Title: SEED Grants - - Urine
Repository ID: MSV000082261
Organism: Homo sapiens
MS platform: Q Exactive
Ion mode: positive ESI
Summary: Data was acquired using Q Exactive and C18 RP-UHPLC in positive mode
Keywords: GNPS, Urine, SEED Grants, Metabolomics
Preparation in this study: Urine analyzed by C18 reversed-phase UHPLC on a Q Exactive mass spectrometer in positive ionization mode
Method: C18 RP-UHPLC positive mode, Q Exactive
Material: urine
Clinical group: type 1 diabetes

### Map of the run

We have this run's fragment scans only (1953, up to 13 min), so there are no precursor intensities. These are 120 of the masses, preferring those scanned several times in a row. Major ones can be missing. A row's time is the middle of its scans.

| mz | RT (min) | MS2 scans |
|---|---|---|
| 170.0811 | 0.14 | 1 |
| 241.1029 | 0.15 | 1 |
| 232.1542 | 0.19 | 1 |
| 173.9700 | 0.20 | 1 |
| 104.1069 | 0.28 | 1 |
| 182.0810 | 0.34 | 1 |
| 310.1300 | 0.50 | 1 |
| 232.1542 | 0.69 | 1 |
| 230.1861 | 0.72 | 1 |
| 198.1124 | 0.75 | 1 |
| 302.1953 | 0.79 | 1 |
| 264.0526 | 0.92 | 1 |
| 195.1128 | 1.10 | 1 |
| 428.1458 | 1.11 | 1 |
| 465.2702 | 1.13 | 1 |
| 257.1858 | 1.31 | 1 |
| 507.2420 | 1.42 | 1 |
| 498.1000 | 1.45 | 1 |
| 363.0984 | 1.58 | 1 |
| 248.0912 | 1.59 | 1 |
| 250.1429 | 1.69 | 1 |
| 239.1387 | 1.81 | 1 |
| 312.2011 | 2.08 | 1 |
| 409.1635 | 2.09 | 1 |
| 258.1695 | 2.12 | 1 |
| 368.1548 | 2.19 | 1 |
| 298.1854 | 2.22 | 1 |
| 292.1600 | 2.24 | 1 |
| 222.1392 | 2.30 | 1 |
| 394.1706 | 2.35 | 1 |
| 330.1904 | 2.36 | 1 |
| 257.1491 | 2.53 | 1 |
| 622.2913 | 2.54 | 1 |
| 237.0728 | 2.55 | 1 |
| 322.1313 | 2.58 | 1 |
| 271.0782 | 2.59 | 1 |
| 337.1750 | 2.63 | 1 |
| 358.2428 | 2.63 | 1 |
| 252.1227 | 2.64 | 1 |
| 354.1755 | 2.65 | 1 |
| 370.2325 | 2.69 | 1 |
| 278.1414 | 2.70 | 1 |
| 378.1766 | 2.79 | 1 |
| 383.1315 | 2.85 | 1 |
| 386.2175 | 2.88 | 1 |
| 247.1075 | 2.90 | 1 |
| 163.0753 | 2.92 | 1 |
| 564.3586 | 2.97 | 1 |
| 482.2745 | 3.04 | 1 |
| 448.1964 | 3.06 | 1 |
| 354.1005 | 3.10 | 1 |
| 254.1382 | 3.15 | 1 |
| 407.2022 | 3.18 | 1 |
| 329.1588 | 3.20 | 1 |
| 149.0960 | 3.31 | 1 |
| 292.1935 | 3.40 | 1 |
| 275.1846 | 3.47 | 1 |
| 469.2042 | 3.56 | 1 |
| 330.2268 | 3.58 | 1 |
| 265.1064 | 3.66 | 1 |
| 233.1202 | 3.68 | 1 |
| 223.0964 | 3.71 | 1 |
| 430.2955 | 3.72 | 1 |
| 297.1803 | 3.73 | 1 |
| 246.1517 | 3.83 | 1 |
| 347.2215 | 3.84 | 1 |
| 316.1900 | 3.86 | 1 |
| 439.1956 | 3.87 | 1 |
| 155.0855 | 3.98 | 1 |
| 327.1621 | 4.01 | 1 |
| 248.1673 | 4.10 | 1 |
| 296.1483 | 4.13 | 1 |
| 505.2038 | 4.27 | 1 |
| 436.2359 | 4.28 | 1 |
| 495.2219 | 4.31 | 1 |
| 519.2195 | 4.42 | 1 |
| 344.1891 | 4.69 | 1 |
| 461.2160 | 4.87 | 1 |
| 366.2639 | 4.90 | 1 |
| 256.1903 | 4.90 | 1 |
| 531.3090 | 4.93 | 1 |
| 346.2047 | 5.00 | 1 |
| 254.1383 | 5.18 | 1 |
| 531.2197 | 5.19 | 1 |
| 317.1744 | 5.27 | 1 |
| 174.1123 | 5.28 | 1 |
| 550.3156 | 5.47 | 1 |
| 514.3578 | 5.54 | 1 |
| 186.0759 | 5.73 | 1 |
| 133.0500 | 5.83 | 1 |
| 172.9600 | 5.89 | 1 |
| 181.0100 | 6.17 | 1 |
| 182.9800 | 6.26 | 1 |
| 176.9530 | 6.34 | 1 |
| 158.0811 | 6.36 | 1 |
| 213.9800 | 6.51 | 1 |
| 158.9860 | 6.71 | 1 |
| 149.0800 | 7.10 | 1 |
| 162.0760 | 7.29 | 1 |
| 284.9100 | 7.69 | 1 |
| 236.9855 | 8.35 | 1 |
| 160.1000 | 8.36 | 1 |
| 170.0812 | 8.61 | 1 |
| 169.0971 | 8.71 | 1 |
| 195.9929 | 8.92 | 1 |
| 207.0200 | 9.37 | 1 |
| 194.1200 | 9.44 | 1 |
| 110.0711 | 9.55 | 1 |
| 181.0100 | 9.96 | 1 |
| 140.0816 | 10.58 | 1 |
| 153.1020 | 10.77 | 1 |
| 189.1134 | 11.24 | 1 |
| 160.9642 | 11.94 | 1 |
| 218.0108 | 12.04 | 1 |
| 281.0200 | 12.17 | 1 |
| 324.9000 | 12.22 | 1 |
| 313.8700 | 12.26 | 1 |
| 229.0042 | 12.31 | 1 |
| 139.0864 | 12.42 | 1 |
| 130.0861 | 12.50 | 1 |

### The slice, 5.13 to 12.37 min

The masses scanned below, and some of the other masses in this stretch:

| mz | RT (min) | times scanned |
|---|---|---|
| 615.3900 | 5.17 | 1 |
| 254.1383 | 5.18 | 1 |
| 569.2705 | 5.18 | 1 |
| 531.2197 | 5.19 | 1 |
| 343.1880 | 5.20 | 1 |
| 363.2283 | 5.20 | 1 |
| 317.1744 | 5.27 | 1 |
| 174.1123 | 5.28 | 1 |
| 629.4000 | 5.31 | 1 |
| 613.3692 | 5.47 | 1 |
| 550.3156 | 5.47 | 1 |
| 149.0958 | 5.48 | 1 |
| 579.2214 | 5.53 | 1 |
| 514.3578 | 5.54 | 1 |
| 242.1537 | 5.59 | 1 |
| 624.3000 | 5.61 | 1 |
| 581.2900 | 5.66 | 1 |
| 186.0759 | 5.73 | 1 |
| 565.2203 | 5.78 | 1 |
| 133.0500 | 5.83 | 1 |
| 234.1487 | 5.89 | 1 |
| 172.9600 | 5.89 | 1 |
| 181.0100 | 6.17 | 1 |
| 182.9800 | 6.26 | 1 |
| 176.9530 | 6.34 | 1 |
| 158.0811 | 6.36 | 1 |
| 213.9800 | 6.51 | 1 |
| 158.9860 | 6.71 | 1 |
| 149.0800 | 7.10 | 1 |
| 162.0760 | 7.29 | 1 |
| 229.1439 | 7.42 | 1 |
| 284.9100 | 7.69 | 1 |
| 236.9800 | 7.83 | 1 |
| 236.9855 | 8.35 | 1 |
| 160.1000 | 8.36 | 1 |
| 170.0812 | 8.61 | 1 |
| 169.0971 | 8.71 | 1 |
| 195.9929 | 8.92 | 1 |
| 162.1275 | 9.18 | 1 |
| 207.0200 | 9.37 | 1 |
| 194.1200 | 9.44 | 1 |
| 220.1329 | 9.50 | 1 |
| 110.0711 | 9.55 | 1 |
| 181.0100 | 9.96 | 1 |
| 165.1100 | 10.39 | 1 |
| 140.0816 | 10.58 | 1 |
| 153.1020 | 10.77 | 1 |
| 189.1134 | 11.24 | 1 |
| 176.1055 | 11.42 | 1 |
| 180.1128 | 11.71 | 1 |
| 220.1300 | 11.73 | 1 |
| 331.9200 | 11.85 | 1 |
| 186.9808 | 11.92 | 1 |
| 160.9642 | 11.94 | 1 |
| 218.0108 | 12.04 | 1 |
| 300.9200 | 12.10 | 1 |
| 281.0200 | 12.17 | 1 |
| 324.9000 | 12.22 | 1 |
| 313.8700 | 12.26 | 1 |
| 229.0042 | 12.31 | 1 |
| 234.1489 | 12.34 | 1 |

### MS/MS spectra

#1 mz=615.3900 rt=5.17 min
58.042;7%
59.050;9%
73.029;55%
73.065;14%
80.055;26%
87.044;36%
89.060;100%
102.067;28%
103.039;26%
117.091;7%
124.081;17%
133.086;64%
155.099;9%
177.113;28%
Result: Low-mass fragments fit 133.086 C6H13O3+, 117.091 C6H13O2+, 103.039 C4H7O3+, 89.060 C4H9O2+, 87.044 C4H7O2+, 73.065 C4H9O+, 73.029 C3H5O2+, 59.050 C3H7O+. Commonly read as 133.086 (polyethylene glycol unit), 89.060 (polyethylene glycol unit), though other structures fit.

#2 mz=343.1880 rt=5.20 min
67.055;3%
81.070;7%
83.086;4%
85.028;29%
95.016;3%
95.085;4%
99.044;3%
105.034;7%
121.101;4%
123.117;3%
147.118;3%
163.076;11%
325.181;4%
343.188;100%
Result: Likely formula C19H28O4 ([M+Na]+, ion C19H28NaO4+). This ion alone may not settle the call. Estimated probability 0.92.
Peaks:
- 67.055 C5H7+
- 81.070 C6H9+
- 83.086 C6H11+
- 85.028 C4H5O2+
- 95.085 C7H11+
- 99.044 C5H7O2+
- 105.034 C7H5O+
- 121.101 C9H13+
- 123.117 C9H15+
- 163.076 C10H11O2+
- 343.188 precursor

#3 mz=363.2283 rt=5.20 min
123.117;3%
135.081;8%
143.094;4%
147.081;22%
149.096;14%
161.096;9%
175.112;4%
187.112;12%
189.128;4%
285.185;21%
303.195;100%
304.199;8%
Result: Low-mass fragments fit 149.096 C10H13O+, 135.081 C9H11O+. Ranked ion formulas (unconfirmed): C20H31N2O4+ 0.31.

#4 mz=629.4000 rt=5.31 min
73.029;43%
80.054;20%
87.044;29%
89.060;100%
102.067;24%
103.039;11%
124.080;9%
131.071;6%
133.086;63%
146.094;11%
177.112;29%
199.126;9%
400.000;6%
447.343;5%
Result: Low-mass fragments fit 133.086 C6H13O3+, 131.071 C6H11O3+, 103.039 C4H7O3+, 89.060 C4H9O2+, 87.044 C4H7O2+, 73.029 C3H5O2+. Commonly read as 133.086 (polyethylene glycol unit), 89.060 (polyethylene glycol unit), though other structures fit. Ranked ion formulas (unconfirmed): C32H57N2O10+ 0.25; C35H58NaO8+ 0.09.

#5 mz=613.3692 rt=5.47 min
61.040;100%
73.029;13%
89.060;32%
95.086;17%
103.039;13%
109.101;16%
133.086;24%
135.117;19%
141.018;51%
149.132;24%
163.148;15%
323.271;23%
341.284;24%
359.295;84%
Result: Low-mass fragments fit 163.148 C12H19+, 149.132 C11H17+, 135.117 C10H15+, 133.086 C6H13O3+, 109.101 C8H13+, 103.039 C4H7O3+, 95.086 C7H11+, 89.060 C4H9O2+, 73.029 C3H5O2+. Commonly read as 133.086 (polyethylene glycol unit), 89.060 (polyethylene glycol unit), though other structures fit.

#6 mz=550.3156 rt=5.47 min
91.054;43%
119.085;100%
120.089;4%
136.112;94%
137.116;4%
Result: Low-mass fragments fit 136.112 C9H14N+, 119.085 C9H11+, 91.054 C7H7+. Commonly read as 91.054 (benzyl or tropylium), though other structures fit.

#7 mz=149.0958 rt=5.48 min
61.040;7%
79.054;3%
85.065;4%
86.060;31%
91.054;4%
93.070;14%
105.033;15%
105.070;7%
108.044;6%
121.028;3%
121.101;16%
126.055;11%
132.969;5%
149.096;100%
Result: Ion formula probably C10H13O+. Possibly formed in the source.

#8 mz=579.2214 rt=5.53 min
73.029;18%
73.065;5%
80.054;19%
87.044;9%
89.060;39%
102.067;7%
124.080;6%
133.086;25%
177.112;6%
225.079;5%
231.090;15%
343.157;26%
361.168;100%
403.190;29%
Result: Mass differences fit C6H8O6 to 403.190. Low-mass fragments fit 133.086 C6H13O3+, 89.060 C4H9O2+, 87.044 C4H7O2+, 73.065 C4H9O+, 73.029 C3H5O2+. Commonly read as 133.086 (polyethylene glycol unit), 89.060 (polyethylene glycol unit), though other structures fit.

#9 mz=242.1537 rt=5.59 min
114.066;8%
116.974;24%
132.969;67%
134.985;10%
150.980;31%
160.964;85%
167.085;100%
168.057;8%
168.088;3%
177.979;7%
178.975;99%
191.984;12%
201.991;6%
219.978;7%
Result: Ion formula probably C16H20NO+. Some main peaks are unassigned, so the spectrum may be mixed.

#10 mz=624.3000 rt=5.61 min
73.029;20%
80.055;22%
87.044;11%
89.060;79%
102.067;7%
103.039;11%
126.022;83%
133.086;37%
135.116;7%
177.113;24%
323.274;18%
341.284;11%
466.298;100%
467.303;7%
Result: Low-mass fragments fit 135.116 C10H15+, 133.086 C6H13O3+, 103.039 C4H7O3+, 89.060 C4H9O2+, 87.044 C4H7O2+, 73.029 C3H5O2+. Commonly read as 133.086 (polyethylene glycol unit), 89.060 (polyethylene glycol unit), though other structures fit.

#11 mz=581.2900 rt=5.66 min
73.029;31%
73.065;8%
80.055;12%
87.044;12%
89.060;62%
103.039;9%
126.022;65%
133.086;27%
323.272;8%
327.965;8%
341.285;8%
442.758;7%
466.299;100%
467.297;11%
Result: Ion formula probably C26H49N2O8S2+. A better scan would help confirm this. Estimated probability 0.59.
Peaks:
- 73.029 C3H5O2+
- 73.065 C4H9O+
- 87.044 C4H7O2+
- 89.060 C4H9O2+
- 103.039 C4H7O3+
- 126.022 C2H8NO3S+
- 133.086 C6H13O3+
- 341.285 C24H37O+
- 467.297 C22H47N2O4S2+
Candidates for C26H45NO8S2 [M+NH4]+, with the chance of each:
- taurolithocholate sulfate, CC(CCC(=O)NCCS(=O)(=O)O)C1CCC2C3CCC4CC(OS(=O)(=O)O)CCC4(C)C3CCC12C 41%
- something else 59%

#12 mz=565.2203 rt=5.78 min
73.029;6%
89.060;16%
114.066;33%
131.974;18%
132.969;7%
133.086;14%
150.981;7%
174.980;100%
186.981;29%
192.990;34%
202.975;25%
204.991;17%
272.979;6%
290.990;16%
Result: Low-mass fragments fit 133.086 C6H13O3+, 114.066 C4H8N3O+, 89.060 C4H9O2+, 73.029 C3H5O2+. Commonly read as 89.060 (polyethylene glycol unit), though other structures fit.

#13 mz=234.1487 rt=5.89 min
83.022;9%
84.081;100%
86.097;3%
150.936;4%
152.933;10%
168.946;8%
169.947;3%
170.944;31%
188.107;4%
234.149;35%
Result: The ion is C14H20NO2+. Estimated probability 0.91.
Peaks:
- 84.081 C5H10N+
- 234.149 precursor

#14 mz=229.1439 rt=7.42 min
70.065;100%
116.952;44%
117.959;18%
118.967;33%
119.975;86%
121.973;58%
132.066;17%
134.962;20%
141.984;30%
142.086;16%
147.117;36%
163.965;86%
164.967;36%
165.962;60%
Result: Low-mass fragments fit 70.065 C4H8N+. Commonly read as 70.065 (proline immonium), though other structures fit.

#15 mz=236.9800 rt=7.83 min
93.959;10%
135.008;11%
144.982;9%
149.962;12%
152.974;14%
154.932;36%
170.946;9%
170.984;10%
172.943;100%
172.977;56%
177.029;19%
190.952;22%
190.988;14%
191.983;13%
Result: Reads as inorganic or metal-containing ion. Estimated probability 0.65.

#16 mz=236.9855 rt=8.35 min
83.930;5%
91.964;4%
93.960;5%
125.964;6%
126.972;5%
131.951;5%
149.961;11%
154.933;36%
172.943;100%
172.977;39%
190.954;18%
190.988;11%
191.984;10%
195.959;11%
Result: Reads as inorganic or metal-containing ion. Estimated probability 0.80.

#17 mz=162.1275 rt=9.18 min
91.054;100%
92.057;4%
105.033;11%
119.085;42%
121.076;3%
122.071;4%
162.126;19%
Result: Ion formula probably C11H16N+. This spectrum alone may not be enough to confirm it. Estimated probability 0.84.
Peaks:
- 91.054 C7H7+ loss of C4H9N
- 119.085 C9H11+ loss of C2H5N
- 162.126 precursor

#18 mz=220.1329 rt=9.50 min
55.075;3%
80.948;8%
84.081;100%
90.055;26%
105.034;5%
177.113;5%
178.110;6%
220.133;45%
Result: Likely formula C13H17NO2 ([M+H]+, ion C13H18NO2+). Estimated probability 0.90.
Peaks:
- 84.081 C5H10N+
- 90.055 C3H8NO2+
- 105.034 C7H5O+
- 220.133 precursor

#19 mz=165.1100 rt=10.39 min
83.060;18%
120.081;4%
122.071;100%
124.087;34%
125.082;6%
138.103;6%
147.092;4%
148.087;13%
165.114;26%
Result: Low-mass fragments fit 83.060 C4H7N2+.

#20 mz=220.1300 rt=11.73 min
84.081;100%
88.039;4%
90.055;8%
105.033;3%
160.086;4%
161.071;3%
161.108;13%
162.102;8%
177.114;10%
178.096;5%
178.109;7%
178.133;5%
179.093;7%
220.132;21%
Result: Low-mass fragments fit 162.102 C9H12N3+, 90.055 C3H8NO2+, 84.081 C5H10N+. Commonly read as 84.081 (lysine or pipecolate immonium), though other structures fit.

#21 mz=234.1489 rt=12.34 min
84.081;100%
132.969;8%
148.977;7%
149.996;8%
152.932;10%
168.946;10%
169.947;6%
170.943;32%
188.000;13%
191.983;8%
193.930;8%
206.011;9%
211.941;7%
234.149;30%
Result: Ion formula probably C14H20NO2+. This spectrum alone may not be enough to confirm it. Estimated probability 0.68.
Peaks:
- 84.081 C5H10N+
- 234.149 precursor

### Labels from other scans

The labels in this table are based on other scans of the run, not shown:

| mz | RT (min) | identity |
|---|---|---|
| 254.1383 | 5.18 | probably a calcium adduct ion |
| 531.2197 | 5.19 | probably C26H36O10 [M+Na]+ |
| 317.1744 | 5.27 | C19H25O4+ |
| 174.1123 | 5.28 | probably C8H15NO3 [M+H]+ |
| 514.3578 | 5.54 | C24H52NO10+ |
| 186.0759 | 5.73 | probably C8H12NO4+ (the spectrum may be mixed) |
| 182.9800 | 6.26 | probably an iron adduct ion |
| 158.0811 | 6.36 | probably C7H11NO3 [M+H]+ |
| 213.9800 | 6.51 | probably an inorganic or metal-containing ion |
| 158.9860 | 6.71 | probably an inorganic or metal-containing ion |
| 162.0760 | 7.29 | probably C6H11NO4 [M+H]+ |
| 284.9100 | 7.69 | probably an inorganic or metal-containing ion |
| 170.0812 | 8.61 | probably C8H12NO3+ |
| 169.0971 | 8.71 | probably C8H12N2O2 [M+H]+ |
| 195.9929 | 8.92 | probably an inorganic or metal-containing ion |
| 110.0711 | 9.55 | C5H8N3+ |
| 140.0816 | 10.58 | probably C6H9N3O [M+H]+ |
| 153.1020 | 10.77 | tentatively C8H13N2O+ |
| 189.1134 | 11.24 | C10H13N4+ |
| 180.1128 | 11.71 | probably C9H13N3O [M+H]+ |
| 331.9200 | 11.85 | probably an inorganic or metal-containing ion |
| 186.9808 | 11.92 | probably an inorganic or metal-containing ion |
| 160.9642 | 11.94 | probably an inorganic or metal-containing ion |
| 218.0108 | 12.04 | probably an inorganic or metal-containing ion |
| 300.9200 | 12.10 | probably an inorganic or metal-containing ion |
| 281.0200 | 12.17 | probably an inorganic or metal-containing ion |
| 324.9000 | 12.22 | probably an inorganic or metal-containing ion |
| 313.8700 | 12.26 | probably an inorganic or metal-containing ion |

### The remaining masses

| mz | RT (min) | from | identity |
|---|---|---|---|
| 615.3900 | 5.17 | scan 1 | unassigned |
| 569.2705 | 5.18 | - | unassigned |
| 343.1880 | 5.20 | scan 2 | probably C19H28O4 [M+Na]+ |
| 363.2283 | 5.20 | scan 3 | unassigned |
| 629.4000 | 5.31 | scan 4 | unassigned |
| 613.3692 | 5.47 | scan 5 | unassigned |
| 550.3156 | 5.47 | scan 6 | unassigned |
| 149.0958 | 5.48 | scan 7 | tentatively C10H13O+ |
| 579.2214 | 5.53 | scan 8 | unassigned |
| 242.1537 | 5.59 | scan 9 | tentatively C16H20NO+ (the spectrum may be mixed) |
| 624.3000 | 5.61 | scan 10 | unassigned |
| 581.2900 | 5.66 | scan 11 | tentatively C26H49N2O8S2+ |
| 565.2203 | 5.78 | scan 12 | unassigned |
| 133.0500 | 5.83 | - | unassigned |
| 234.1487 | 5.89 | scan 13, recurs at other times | C14H20NO2+ (perhaps background, or a peak's tail) |
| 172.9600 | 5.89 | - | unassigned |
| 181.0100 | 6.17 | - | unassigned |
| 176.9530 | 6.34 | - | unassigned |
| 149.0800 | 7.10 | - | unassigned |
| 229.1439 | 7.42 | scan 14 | unassigned |
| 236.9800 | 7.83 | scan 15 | probably an inorganic or metal-containing ion |
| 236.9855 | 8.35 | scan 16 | probably an inorganic or metal-containing ion |
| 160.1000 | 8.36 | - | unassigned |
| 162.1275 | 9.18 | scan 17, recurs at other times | tentatively C11H16N+ (perhaps background, or a peak's tail) |
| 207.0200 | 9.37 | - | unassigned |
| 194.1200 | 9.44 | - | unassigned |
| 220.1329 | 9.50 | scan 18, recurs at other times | probably C13H17NO2 [M+H]+ (perhaps background, or a peak's tail) |
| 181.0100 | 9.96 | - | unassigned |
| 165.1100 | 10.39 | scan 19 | unassigned |
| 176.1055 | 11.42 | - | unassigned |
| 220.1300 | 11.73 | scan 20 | unassigned |
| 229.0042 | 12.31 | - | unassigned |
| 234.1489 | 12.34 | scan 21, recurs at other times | tentatively C14H20NO2+ (perhaps background, or a peak's tail) |